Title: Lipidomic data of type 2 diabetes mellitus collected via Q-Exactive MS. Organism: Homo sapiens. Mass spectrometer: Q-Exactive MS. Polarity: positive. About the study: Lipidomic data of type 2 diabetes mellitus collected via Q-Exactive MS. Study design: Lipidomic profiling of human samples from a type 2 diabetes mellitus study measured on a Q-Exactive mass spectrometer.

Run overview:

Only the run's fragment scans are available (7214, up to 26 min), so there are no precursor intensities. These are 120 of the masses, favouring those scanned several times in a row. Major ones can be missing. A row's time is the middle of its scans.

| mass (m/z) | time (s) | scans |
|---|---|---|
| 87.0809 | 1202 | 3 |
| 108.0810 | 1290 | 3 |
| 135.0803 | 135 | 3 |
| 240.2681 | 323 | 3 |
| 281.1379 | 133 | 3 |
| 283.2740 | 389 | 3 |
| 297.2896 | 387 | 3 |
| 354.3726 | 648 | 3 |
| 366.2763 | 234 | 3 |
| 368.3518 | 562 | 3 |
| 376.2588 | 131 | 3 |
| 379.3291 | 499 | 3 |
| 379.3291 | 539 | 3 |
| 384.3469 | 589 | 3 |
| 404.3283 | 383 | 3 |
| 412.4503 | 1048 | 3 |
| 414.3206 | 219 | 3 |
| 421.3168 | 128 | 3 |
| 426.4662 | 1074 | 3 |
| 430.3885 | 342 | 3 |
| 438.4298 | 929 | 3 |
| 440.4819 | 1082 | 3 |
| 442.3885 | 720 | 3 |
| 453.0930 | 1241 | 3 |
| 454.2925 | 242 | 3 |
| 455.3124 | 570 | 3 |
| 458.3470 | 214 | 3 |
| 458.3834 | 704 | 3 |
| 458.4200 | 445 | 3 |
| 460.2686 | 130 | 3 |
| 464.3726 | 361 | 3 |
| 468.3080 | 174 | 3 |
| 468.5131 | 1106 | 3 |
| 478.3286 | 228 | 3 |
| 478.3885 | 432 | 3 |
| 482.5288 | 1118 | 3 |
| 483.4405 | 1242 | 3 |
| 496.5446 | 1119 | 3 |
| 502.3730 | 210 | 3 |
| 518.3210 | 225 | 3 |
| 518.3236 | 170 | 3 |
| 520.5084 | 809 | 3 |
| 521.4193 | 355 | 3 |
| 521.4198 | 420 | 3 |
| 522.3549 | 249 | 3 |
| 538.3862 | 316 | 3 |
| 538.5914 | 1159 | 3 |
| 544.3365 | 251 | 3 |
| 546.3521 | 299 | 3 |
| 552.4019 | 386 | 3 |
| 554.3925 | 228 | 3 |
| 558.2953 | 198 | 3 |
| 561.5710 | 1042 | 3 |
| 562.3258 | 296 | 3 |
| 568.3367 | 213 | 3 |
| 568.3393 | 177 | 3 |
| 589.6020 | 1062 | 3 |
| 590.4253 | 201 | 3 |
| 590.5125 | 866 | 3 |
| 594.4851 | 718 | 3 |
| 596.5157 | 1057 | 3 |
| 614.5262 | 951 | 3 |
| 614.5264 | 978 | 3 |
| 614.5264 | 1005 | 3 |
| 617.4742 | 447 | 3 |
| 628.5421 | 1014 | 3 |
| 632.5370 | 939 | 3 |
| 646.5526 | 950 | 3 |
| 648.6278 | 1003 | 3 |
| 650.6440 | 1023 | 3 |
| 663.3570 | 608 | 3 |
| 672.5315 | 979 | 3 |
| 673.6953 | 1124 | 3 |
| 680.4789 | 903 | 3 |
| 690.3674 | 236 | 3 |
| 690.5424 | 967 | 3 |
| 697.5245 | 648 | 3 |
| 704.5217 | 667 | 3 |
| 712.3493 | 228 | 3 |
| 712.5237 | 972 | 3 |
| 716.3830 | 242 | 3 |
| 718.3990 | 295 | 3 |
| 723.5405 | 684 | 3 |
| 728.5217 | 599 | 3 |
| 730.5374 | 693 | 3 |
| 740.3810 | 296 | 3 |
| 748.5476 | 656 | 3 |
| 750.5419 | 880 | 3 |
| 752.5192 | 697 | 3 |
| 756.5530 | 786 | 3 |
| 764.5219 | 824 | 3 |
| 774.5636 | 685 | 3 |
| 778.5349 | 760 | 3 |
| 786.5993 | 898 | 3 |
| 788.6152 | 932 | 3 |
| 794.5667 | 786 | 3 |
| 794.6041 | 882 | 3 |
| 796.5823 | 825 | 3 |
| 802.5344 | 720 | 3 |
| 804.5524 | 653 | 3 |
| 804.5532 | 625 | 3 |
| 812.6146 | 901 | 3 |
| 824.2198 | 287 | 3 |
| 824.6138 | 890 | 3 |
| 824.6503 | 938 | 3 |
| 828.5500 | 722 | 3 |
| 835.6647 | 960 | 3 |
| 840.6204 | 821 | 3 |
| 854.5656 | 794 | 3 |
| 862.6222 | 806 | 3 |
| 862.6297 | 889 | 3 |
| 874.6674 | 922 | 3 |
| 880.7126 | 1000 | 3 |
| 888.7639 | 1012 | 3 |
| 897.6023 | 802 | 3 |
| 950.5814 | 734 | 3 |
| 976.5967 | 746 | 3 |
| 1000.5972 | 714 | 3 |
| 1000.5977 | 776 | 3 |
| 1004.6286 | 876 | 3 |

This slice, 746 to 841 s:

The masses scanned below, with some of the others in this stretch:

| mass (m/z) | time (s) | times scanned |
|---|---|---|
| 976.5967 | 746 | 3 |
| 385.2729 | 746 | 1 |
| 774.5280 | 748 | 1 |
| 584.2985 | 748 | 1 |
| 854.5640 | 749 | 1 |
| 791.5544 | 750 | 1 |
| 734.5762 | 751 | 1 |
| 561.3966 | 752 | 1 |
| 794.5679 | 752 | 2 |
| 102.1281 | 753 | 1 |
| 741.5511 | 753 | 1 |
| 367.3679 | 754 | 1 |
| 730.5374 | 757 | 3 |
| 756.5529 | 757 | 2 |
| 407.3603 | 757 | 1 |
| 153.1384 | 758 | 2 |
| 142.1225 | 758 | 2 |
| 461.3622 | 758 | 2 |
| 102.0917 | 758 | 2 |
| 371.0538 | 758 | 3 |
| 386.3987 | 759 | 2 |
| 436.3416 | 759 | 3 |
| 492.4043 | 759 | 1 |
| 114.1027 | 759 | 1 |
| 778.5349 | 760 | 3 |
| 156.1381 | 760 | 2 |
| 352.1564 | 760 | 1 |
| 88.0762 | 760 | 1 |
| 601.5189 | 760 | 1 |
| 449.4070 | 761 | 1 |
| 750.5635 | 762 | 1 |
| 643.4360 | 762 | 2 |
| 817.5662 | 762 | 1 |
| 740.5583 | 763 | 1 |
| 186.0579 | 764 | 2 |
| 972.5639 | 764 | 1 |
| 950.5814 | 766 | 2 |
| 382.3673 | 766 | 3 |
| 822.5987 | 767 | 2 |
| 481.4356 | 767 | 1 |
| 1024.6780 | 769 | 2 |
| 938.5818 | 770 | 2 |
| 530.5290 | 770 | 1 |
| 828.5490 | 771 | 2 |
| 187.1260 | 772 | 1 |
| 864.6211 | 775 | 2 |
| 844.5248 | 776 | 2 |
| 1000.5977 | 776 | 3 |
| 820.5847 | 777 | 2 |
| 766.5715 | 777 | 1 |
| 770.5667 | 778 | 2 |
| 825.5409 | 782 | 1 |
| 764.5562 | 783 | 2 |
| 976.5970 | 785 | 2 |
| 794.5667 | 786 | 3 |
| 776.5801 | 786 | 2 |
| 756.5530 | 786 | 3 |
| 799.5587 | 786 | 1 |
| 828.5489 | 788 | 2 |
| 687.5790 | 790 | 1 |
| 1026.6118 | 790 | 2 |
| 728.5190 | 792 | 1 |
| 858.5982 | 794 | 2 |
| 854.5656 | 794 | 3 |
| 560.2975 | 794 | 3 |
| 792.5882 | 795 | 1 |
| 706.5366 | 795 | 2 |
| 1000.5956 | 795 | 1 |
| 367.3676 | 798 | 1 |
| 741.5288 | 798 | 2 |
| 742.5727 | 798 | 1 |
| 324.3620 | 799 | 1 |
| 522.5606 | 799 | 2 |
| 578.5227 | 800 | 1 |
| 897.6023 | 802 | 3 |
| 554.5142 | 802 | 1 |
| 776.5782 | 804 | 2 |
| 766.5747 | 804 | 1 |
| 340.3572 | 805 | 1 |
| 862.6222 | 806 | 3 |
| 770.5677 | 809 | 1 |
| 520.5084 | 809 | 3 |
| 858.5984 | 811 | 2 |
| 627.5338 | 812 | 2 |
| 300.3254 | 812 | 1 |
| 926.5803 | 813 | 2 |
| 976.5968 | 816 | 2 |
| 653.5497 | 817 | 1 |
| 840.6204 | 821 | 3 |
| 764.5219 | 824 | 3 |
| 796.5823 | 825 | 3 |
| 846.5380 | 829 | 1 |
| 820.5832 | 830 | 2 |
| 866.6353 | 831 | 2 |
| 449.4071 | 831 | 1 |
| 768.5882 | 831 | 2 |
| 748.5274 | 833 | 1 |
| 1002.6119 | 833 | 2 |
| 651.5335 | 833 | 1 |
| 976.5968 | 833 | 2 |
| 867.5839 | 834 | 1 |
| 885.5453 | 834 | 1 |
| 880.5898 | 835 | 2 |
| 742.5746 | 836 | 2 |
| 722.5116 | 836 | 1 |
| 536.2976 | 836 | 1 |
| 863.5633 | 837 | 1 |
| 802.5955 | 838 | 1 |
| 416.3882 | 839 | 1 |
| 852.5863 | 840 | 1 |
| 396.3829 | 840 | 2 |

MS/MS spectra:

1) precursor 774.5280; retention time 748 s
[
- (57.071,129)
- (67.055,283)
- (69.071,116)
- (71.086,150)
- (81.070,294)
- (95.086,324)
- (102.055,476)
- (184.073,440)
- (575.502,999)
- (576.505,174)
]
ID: C41H77NO10P+; most likely C41H76NO10P as [M+H]+. No structure assigned. Class: Glycerophospholipids.
Peak assignments: m/z 57.071 C4H9+; m/z 67.055 C5H7+; m/z 69.071 C5H9+; m/z 71.086 C5H11+; m/z 81.070 C6H9+; m/z 95.086 C7H11+; m/z 102.055 C4H8NO2+; m/z 184.073 C5H15NO4P+; m/z 575.502 C37H67O4+

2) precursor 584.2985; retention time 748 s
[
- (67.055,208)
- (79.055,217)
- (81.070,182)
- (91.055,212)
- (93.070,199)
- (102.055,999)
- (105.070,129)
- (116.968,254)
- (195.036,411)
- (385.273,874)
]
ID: By mass alone: 105.070 C8H9+, 102.055 C4H8NO2+, 93.070 C7H9+, 91.055 C7H7+, 81.070 C6H9+, 79.055 C6H7+. Commonly read as 91.055 (benzyl or tropylium), though other structures fit. Tentative formulas, best first: C29H47NO9P+ 0.32.

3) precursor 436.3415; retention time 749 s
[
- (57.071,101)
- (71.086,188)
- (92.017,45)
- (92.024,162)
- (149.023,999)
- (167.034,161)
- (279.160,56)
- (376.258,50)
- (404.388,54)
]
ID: C26H46NO4+; most likely C26H42O4 as [M+NH4]+. No structure assigned.
Candidates for C26H42O4 [M+NH4]+, with the chance of each: Dinonyl phthalate, CCCCCCCCCOC(=O)c1ccccc1C(=O)OCCCCCCCCC 0.11; Octyl decyl phthalate, CCCCCCCCCCOC(=O)c1ccccc1C(=O)OCCCCCCCC 0.05; 1-O-heptyl 2-O-undecyl benzene-1,2-dicarboxylate, CCCCCCCCCCCOC(=O)c1ccccc1C(=O)OCCCCCCC 0.04; bis(2-ethylheptyl) benzene-1,2-dicarboxylate, CCCCCC(CC)COC(=O)c1ccccc1C(=O)OCC(CC)CCCCC 0.03; none of these 0.77
Peak assignments: m/z 57.071 C4H9+; m/z 71.086 C5H11+; m/z 149.023 C8H5O3+; m/z 167.034 C8H7O4+; m/z 279.160 C16H23O4+

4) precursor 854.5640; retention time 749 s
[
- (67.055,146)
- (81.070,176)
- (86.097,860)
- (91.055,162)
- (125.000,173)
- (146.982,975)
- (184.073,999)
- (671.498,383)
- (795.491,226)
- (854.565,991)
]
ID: Ion formula C48H82NNaO8P+; adduct and structure open. Class: Glycerophospholipids. This scan alone may not settle the call.
Peak assignments: m/z 67.055 C5H7+; m/z 81.070 C6H9+; m/z 86.097 C5H12N+; m/z 91.055 C7H7+; m/z 146.982 C2H5NaO4P+; m/z 854.565 precursor

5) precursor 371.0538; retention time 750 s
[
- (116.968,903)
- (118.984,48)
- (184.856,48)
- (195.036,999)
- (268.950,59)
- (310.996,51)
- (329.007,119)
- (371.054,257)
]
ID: Reads as metal adduct ion.

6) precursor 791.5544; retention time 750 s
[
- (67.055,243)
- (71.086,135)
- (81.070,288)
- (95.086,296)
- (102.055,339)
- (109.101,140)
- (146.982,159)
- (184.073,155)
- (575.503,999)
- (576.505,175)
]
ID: Comes out with scan 1, and the two masses fit one molecule, C41H76NO10P, as [M+H]+ there and [M+NH4]+ here. So this ion is probably C41H80N2O10P+.
Peak assignments: m/z 67.055 C5H7+; m/z 71.086 C5H11+; m/z 81.070 C6H9+; m/z 95.086 C7H11+; m/z 102.055 C4H8NO2+; m/z 109.101 C8H13+; m/z 184.073 C5H15NO4P+; m/z 575.503 C37H67O4+

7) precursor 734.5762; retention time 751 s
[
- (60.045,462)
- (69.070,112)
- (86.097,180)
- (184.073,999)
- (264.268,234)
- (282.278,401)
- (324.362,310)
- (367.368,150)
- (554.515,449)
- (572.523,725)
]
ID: Losses from the precursor: C6H12O6 to 554.515. By mass alone: 86.097 C5H12N+, 69.070 C5H9+.

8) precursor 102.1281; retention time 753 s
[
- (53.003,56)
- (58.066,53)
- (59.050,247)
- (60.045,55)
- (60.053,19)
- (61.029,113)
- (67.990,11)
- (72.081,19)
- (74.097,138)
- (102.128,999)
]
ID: Ion formula probably C6H16N+.

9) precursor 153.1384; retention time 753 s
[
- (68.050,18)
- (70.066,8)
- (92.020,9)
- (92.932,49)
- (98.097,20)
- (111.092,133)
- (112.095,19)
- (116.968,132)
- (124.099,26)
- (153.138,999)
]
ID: Ion formula C9H17N2+; adduct and structure open.

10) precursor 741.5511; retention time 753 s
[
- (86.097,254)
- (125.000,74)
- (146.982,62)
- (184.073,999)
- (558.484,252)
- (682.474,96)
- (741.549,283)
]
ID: Ion formula probably C39H79N2NaO7P+.
Peak assignments: m/z 86.097 C5H12N+; m/z 146.982 C2H5NaO4P+; m/z 741.549 precursor

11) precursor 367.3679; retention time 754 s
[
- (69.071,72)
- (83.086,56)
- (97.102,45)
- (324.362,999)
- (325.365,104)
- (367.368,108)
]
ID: Ion formula C23H47N2O+; adduct and structure open.
Peak assignments: m/z 69.071 C5H9+; m/z 83.086 C6H11+; m/z 97.102 C7H13+; m/z 324.362 C22H46N+ (loss of HNCO); m/z 367.368 precursor

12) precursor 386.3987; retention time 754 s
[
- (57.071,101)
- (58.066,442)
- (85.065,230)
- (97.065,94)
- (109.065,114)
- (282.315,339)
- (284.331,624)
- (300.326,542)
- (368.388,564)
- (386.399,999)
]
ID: Ion formula C24H52NO2+; adduct and structure open.
Peak assignments: m/z 57.071 C4H9+; m/z 58.066 C3H8N+; m/z 85.065 C5H9O+; m/z 97.065 C6H9O+; m/z 282.315 C19H40N+; m/z 284.331 C19H42N+; m/z 300.326 C19H42NO+ (loss of C5H10O); m/z 386.399 precursor

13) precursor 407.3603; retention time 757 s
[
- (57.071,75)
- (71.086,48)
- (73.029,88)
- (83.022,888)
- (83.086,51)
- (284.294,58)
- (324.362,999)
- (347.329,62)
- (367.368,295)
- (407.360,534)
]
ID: By mass alone: 83.086 C6H11+, 73.029 C3H5O2+.

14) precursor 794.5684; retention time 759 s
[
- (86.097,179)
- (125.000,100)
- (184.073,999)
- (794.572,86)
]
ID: Ion formula probably C45H81NO8P+.
Peak assignments: m/z 86.097 C5H12N+; m/z 125.000 C2H6O4P+; m/z 184.073 C5H15NO4P+; m/z 794.572 precursor

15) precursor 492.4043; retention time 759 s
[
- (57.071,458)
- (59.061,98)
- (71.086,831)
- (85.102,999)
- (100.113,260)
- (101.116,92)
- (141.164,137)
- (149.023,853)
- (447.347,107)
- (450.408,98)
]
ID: Ion formula probably C30H54NO4+. Class: Benzene and substituted derivatives.
Peak assignments: m/z 57.071 C4H9+; m/z 71.086 C5H11+; m/z 85.102 C6H13+; m/z 141.164 C10H21+; m/z 149.023 C8H5O3+; m/z 447.347 C28H47O4+ (loss of C2H7N)

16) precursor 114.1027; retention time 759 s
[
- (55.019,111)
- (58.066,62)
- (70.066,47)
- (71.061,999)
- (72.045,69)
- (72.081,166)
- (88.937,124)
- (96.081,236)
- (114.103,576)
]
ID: C5H12N3+; most likely C5H11N3 as [M+H]+. No structure assigned.
Peak assignments: m/z 58.066 C3H8N+ (loss of C2H4N2); m/z 70.066 C4H8N+ (loss of CH4N2); m/z 71.061 C3H7N2+ (loss of C2H5N); m/z 72.081 C4H10N+ (loss of CH2N2); m/z 114.103 precursor

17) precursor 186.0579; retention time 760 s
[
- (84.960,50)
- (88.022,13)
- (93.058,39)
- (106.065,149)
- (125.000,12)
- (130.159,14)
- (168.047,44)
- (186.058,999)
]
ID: Ion formula probably C8H12NO2S+.
Peak assignments: m/z 88.022 C3H6NS+ (loss of C5H6O2); m/z 93.058 C6H7N+•; m/z 106.065 C7H8N+ (loss of CH4O2S); m/z 168.047 C8H10NOS+ (loss of H2O); m/z 186.058 precursor

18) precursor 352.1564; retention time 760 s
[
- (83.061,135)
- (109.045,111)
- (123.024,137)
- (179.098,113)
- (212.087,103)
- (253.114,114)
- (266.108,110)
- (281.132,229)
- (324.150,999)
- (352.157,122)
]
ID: By mass alone: 83.061 C4H7N2+.

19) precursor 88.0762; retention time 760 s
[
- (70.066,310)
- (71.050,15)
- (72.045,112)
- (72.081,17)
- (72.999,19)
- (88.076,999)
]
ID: C4H10NO+; most likely C4H9NO as [M+H]+. No structure assigned.
Peak assignments: m/z 70.066 C4H8N+ (loss of H2O); m/z 71.050 C4H7O+ (loss of NH3); m/z 72.045 C3H6NO+ (loss of CH4); m/z 88.076 precursor

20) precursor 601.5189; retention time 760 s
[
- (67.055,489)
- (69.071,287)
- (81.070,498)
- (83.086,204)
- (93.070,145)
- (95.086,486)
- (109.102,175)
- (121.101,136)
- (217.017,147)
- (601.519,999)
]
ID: C39H69O4+; most likely C39H70O5 as [M+H-H2O]+. No structure assigned.
Peak assignments: m/z 67.055 C5H7+; m/z 69.071 C5H9+; m/z 81.070 C6H9+; m/z 83.086 C6H11+; m/z 93.070 C7H9+; m/z 95.086 C7H11+; m/z 109.102 C8H13+; m/z 121.101 C9H13+; m/z 601.519 precursor

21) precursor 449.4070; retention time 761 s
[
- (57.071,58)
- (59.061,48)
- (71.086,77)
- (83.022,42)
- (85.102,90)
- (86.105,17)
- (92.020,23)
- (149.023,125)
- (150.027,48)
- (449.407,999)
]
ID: By mass alone: 85.102 C6H13+, 71.086 C5H11+.

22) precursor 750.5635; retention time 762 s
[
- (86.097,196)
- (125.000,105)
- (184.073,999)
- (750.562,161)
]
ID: Ion formula C40H81NO9P+; adduct and structure open. Class: Glycerophospholipids.
Peak assignments: m/z 86.097 C5H12N+; m/z 125.000 C2H6O4P+; m/z 184.073 C5H15NO4P+; m/z 750.562 precursor

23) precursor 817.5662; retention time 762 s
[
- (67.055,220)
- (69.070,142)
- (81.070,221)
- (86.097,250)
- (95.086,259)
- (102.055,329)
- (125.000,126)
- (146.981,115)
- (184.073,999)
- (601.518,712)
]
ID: By mass alone: 102.055 C4H8NO2+, 95.086 C7H11+, 86.097 C5H12N+, 81.070 C6H9+, 69.070 C5H9+, 67.055 C5H7+.

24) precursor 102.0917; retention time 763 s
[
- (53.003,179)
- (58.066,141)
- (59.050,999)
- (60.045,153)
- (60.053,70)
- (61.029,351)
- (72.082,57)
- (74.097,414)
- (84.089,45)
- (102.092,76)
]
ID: Ion formula probably C5H12NO+.
Peak assignments: m/z 58.066 C3H8N+ (loss of C2H4O); m/z 59.050 C3H7O+ (loss of C2H5N); m/z 60.045 C2H6NO+ (loss of C3H6); m/z 72.082 C4H10N+ (loss of CH2O); m/z 74.097 C4H12N+ (loss of CO); m/z 102.092 precursor

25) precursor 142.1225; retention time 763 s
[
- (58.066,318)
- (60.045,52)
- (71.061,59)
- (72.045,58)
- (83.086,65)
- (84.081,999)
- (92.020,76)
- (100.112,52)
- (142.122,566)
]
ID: C8H16NO+; most likely C8H15NO as [M+H]+. No structure assigned.
Peak assignments: m/z 58.066 C3H8N+ (loss of C5H8O); m/z 60.045 C2H6NO+ (loss of C6H10); m/z 72.045 C3H6NO+ (loss of C5H10); m/z 83.086 C6H11+ (loss of C2H5NO); m/z 84.081 C5H10N+ (loss of C3H6O); m/z 100.112 C6H14N+ (loss of C2H2O); m/z 142.122 precursor

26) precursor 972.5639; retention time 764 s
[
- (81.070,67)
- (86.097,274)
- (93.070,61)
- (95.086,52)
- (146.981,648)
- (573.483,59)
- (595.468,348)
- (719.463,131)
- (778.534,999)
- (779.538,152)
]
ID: By mass alone: 95.086 C7H11+, 93.070 C7H9+, 86.097 C5H12N+, 81.070 C6H9+.

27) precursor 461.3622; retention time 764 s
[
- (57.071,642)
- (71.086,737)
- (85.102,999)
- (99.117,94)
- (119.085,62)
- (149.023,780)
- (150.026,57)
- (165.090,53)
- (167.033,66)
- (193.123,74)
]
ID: Tentatively CC(C)CCCCCCCCOC(=O)c1ccccc1C(=O)OCCCCCCCC(C)C or a related isomer (C29H48O4, [M+H]+).
Candidates for C29H48O4 [M+H]+, with the chance of each: CC(C)CCCCCCCCOC(=O)c1ccccc1C(=O)OCCCCCCCC(C)C 0.16; 1-O-decyl 2-O-undecyl benzene-1,2-dicarboxylate, CCCCCCCCCCCOC(=O)c1ccccc1C(=O)OCCCCCCCCCC 0.08; CC(C)CCCCCCCCCCOC(=O)c1ccccc1C(=O)OCCCCCC(C)C 0.05; 1-O-decyl 2-O-(9-methyldecyl) benzene-1,2-dicarboxylate, CCCCCCCCCCOC(=O)c1ccccc1C(=O)OCCCCCCCCC(C)C 0.04; 2-O-(8-methylnonyl) 1-O-undecyl benzene-1,2-dicarboxylate, CCCCCCCCCCCOC(=O)c1ccccc1C(=O)OCCCCCCCC(C)C 0.03; none of these 0.64
Peak assignments: m/z 57.071 C4H9+; m/z 71.086 C5H11+; m/z 85.102 C6H13+; m/z 99.117 C7H15+; m/z 119.085 C9H11+; m/z 149.023 C8H5O3+; m/z 167.033 C8H7O4+; m/z 193.123 C12H17O2+

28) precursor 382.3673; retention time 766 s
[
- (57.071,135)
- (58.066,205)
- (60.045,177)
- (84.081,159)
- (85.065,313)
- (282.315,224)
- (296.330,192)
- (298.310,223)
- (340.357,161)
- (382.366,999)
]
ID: Losses from the precursor: C2H2O to 340.357. Tentative formulas, best first: C24H48NO2+ 0.53. Top candidate: [M+H]+ of C24H47NO2. Under C24H48NO2+: fragment formulas: 298.310 C19H40NO+, 282.315 C19H40N+, 85.065 C5H9O+, 84.081 C5H10N+, 60.045 C2H6NO+, 58.066 C3H8N+, 57.071 C4H9+.

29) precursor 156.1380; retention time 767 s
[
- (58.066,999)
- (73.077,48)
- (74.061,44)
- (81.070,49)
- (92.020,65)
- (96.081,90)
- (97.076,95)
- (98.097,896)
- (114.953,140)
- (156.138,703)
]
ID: Tentatively Triacetonamine, CC1(C)CC(=O)CC(C)(C)N1 (C9H17NO, [M+H]+).
Candidates for C9H17NO [M+H]+, with the chance of each: Triacetonamine, CC1(C)CC(=O)CC(C)(C)N1 0.66; none of these 0.34
Peak assignments: m/z 58.066 C3H8N+ (loss of C6H10O); m/z 74.061 C3H8NO+ (loss of C6H10); m/z 81.070 C6H9+ (loss of C3H9NO); m/z 96.081 C6H10N+ (loss of C3H8O); m/z 98.097 C6H12N+ (loss of C3H6O); m/z 156.138 precursor

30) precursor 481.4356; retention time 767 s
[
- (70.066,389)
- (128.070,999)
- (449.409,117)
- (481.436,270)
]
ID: Ion formula probably C29H57N2O3+. This ion alone may not settle the call.
Peak assignments: m/z 70.066 C4H8N+; m/z 128.070 C6H10NO2+; m/z 481.436 precursor

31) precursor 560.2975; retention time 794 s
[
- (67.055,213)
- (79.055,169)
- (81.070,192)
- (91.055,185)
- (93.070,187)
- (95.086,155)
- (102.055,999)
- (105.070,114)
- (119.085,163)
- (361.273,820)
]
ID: C27H47NO9P+; most likely C27H46NO9P as [M+H]+. No structure assigned. Class: Glycerophospholipids.
Peak assignments: m/z 67.055 C5H7+; m/z 79.055 C6H7+; m/z 81.070 C6H9+; m/z 91.055 C7H7+; m/z 93.070 C7H9+; m/z 95.086 C7H11+; m/z 102.055 C4H8NO2+; m/z 105.070 C8H9+; m/z 119.085 C9H11+

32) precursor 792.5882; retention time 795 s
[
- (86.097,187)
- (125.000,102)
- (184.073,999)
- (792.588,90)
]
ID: Level 3: PC O-38:6 | C46H82NO7P | [M+H]+.
Peak assignments: m/z 86.097 C5H12N+; m/z 125.000 C2H6O4P+; m/z 184.073 C5H15NO4P+; m/z 792.588 precursor

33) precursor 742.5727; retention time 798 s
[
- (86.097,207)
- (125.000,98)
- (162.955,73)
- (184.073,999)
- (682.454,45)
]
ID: Lipid: PC O-34:3 (C42H80NO7P, [M+H]+).
Peak assignments: m/z 86.097 C5H12N+; m/z 125.000 C2H6O4P+; m/z 184.073 C5H15NO4P+

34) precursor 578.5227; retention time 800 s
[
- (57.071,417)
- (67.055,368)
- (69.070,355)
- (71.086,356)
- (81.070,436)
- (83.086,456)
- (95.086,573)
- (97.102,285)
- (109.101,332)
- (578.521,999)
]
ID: Ion formula probably C37H69O4+.

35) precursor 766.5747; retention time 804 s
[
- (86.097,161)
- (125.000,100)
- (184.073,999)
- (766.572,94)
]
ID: Lipid: PC O-36:5 (C44H80NO7P, [M+H]+).
Peak assignments: m/z 86.097 C5H12N+; m/z 125.000 C2H6O4P+; m/z 184.073 C5H15NO4P+; m/z 766.572 precursor

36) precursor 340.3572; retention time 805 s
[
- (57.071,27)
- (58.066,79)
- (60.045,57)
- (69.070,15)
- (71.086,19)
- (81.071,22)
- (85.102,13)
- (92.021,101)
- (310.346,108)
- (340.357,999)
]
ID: Ion formula C22H46NO+; adduct and structure open.
Peak assignments: m/z 57.071 C4H9+; m/z 58.066 C3H8N+; m/z 60.045 C2H6NO+; m/z 69.070 C5H9+; m/z 71.086 C5H11+; m/z 81.071 C6H9+; m/z 85.102 C6H13+; m/z 310.346 C21H44N+ (loss of CH2O); m/z 340.357 precursor

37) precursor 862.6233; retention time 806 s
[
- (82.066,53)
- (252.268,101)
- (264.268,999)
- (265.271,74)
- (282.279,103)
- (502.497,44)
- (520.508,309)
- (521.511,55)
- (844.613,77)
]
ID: C46H87NO13, seen as [M+H]+: Hex2Cer 18:1;O2/16:0. Double-bond positions are not determined. (dihexosylceramide).
Peak assignments: m/z 82.066 C5H8N+; m/z 502.497 C34H64NO+; m/z 520.508 C34H66NO2+

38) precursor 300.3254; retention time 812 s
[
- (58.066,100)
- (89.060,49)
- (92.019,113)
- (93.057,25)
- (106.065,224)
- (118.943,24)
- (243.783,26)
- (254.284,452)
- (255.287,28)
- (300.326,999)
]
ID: Ion formula C19H42NO+; adduct and structure open.
Peak assignments: m/z 58.066 C3H8N+; m/z 254.284 C17H36N+ (loss of C2H6O); m/z 300.326 precursor

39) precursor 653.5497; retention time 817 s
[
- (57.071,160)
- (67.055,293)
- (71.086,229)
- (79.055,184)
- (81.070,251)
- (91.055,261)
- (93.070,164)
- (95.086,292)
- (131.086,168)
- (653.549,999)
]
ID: Ion formula C43H73O4+; adduct and structure open. Class: Glycerolipids.
Peak assignments: m/z 57.071 C4H9+; m/z 67.055 C5H7+; m/z 71.086 C5H11+; m/z 79.055 C6H7+; m/z 81.070 C6H9+; m/z 91.055 C7H7+; m/z 93.070 C7H9+; m/z 95.086 C7H11+; m/z 131.086 C10H11+; m/z 653.549 precursor

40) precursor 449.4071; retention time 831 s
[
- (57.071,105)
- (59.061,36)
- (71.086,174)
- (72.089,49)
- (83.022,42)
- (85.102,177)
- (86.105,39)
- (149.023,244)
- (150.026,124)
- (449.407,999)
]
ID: By mass alone: 85.102 C6H13+, 71.086 C5H11+, 59.061 C2H7N2+.

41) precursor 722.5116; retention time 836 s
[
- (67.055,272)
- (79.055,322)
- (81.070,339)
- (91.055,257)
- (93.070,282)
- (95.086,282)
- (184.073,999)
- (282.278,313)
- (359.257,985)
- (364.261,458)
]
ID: Ion formula C41H73NO7P+; adduct and structure open.
Peak assignments: m/z 67.055 C5H7+; m/z 79.055 C6H7+; m/z 81.070 C6H9+; m/z 91.055 C7H7+; m/z 93.070 C7H9+; m/z 95.086 C7H11+; m/z 184.073 C5H15NO4P+; m/z 364.261 C18H39NO4P+

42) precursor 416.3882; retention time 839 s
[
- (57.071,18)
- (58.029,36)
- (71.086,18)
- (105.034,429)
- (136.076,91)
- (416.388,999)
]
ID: C28H50NO+; most likely C28H49NO as [M+H]+. No structure assigned. Class: Benzene and substituted derivatives.
Candidates for C28H49NO [M+H]+, with the chance of each: CCCCCCCCCCCCCCCCCCCCN(C)C(=O)c1ccccc1 (in silico) 0.18; none of these 0.82
Peak assignments: m/z 57.071 C4H9+; m/z 58.029 C2H4NO+; m/z 71.086 C5H11+; m/z 105.034 C7H5O+; m/z 136.076 C8H10NO+; m/z 416.388 precursor

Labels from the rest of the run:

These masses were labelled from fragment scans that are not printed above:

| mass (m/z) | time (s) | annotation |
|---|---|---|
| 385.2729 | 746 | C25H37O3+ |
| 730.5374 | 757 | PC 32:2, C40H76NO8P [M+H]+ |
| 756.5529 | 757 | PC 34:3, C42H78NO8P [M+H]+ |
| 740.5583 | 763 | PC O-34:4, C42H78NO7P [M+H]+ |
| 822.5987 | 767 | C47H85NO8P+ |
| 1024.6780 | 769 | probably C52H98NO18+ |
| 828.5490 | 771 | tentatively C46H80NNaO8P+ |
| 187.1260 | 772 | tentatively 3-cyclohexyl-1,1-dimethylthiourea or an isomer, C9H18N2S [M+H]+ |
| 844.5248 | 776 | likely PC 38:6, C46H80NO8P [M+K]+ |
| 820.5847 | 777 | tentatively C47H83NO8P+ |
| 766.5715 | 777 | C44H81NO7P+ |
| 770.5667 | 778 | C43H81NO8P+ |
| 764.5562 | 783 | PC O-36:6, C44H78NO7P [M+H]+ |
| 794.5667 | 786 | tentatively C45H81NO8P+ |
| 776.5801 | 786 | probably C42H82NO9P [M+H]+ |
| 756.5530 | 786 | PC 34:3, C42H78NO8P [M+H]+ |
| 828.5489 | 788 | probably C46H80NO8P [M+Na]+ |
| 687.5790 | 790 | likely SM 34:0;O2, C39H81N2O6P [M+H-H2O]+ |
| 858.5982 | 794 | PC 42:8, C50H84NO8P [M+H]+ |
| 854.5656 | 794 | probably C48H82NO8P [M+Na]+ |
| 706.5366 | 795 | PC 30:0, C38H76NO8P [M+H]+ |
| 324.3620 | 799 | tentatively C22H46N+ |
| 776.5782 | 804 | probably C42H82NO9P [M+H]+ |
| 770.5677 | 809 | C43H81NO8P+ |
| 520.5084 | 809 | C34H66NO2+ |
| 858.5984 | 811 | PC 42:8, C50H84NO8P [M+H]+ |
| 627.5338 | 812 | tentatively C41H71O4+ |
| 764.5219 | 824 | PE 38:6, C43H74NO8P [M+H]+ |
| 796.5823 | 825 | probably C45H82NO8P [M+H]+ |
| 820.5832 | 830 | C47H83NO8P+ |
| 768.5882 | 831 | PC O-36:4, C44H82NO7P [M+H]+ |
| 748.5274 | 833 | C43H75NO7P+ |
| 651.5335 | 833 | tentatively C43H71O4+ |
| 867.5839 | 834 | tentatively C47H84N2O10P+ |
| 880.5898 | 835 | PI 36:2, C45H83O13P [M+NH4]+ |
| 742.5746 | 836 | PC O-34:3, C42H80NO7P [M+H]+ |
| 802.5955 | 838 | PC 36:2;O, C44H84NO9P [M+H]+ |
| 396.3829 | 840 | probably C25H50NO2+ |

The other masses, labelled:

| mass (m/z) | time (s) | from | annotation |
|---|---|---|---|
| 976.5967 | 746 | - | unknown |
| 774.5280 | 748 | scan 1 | probably C41H76NO10P [M+H]+ |
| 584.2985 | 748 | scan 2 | unknown |
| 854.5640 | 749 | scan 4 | probably C48H82NNaO8P+ |
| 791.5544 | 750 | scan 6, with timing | probably [M+NH4]+ of the molecule that gives 774.5280 (C41H76NO10P) |
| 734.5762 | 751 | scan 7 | unknown |
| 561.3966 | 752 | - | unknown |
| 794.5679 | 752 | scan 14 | tentatively C45H81NO8P+ |
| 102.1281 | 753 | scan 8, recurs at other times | tentatively C6H16N+ (perhaps background, or a peak's tail) |
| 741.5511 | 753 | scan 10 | tentatively C39H79N2NaO7P+ |
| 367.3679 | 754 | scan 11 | C23H47N2O+ |
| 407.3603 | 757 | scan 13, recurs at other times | unknown (perhaps background, or a peak's tail) |
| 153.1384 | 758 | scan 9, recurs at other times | probably C9H17N2+ (perhaps background, or a peak's tail) |
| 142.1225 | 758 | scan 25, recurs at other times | probably C8H15NO [M+H]+ (perhaps background, or a peak's tail) |
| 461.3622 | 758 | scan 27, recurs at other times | tentatively CC(C)CCCCCCCCOC(=O)c1ccccc1C(=O)OCCCCCCCC(C)C or an isomer, C29H48O4 [M+H]+, usually a lab contaminant (perhaps background, or a peak's tail) |
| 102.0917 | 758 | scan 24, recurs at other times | tentatively C5H12NO+ (perhaps background, or a peak's tail) |
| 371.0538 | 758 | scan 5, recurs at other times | probably a metal adduct ion (perhaps background, or a peak's tail) |
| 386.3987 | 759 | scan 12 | C24H52NO2+ |
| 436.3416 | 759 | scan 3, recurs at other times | probably C26H42O4 [M+NH4]+ (perhaps background, or a peak's tail) |
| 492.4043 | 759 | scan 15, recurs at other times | tentatively C30H54NO4+ (perhaps background, or a peak's tail) |
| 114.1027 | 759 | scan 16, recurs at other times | probably C5H11N3 [M+H]+ (perhaps background, or a peak's tail) |
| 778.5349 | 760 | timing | probably [M+Na]+ of the molecule that gives 756.5529 (PC 34:3) |
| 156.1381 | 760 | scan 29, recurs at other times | tentatively Triacetonamine, C9H17NO [M+H]+, usually a lab contaminant (perhaps background, or a peak's tail) |
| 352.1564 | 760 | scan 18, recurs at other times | unknown (perhaps background, or a peak's tail) |
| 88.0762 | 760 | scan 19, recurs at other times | probably C4H9NO [M+H]+ (perhaps background, or a peak's tail) |
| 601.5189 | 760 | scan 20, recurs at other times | probably C39H70O5 [M+H-H2O]+ (perhaps background, or a peak's tail) |
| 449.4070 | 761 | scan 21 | unknown |
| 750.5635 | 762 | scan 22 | C40H81NO9P+ |
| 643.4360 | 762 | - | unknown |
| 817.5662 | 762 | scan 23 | unknown |
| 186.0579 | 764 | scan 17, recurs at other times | tentatively C8H12NO2S+ (perhaps background, or a peak's tail) |
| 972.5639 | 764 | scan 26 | unknown |
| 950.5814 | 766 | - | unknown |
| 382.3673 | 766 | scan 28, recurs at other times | unknown (perhaps background, or a peak's tail) |
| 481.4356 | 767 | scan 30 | tentatively C29H57N2O3+ |
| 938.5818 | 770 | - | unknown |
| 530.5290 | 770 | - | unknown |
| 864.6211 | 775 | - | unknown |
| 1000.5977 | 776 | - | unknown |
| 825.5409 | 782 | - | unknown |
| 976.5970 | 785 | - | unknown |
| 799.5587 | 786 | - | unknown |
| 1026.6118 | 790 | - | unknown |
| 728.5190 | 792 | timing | probably [M+Na]+ of the molecule that gives 706.5366 (PC 30:0) |
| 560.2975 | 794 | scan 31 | probably C27H46NO9P [M+H]+ |
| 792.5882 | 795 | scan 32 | PC O-38:6, C46H82NO7P [M+H]+ |
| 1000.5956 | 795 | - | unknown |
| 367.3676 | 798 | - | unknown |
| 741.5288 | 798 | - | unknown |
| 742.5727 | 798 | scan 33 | PC O-34:3, C42H80NO7P [M+H]+ |
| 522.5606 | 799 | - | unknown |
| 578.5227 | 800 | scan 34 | perhaps an isotope peak of C37H69O4+ |
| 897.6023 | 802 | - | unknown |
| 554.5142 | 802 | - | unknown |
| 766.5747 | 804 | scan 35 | PC O-36:5, C44H80NO7P [M+H]+ |
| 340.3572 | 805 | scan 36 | C22H46NO+ |
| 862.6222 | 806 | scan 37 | putatively Hex2Cer 18:1;O2/16:0, C46H87NO13 [M+H]+ |
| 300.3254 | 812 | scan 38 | C19H42NO+ |
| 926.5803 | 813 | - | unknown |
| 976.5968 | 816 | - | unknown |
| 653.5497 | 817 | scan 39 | C43H73O4+ |
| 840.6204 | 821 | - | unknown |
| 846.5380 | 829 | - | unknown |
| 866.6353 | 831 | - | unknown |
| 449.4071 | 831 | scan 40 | unknown |
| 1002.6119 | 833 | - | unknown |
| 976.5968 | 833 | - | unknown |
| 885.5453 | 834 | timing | probably [M+Na]+ of the molecule that gives 880.5898 (PI 36:2) |
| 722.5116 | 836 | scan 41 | C41H73NO7P+ |
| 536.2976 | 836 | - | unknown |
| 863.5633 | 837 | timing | probably [M+H]+ of the molecule that gives 880.5898 (PI 36:2) |
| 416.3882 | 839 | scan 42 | probably C28H49NO [M+H]+ |
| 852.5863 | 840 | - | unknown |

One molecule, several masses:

- At 748 s, 2 masses probably come from one molecule, C41H76NO10P: 774.5280 [M+H]+ and 791.5544 [M+NH4]+.
- At 757 s, 2 masses probably come from one molecule, PC 34:3 (C42H78NO8P): 756.5529 [M+H]+ and 778.5349 [M+Na]+.
- At 795 s, 2 masses probably come from one molecule, PC 30:0 (C38H76NO8P): 706.5366 [M+H]+ and 728.5190 [M+Na]+.
- At 835 s, 3 masses probably come from one molecule, PI 36:2 (C45H83O13P): 880.5898 [M+NH4]+, 863.5633 [M+H]+ and 885.5453 [M+Na]+.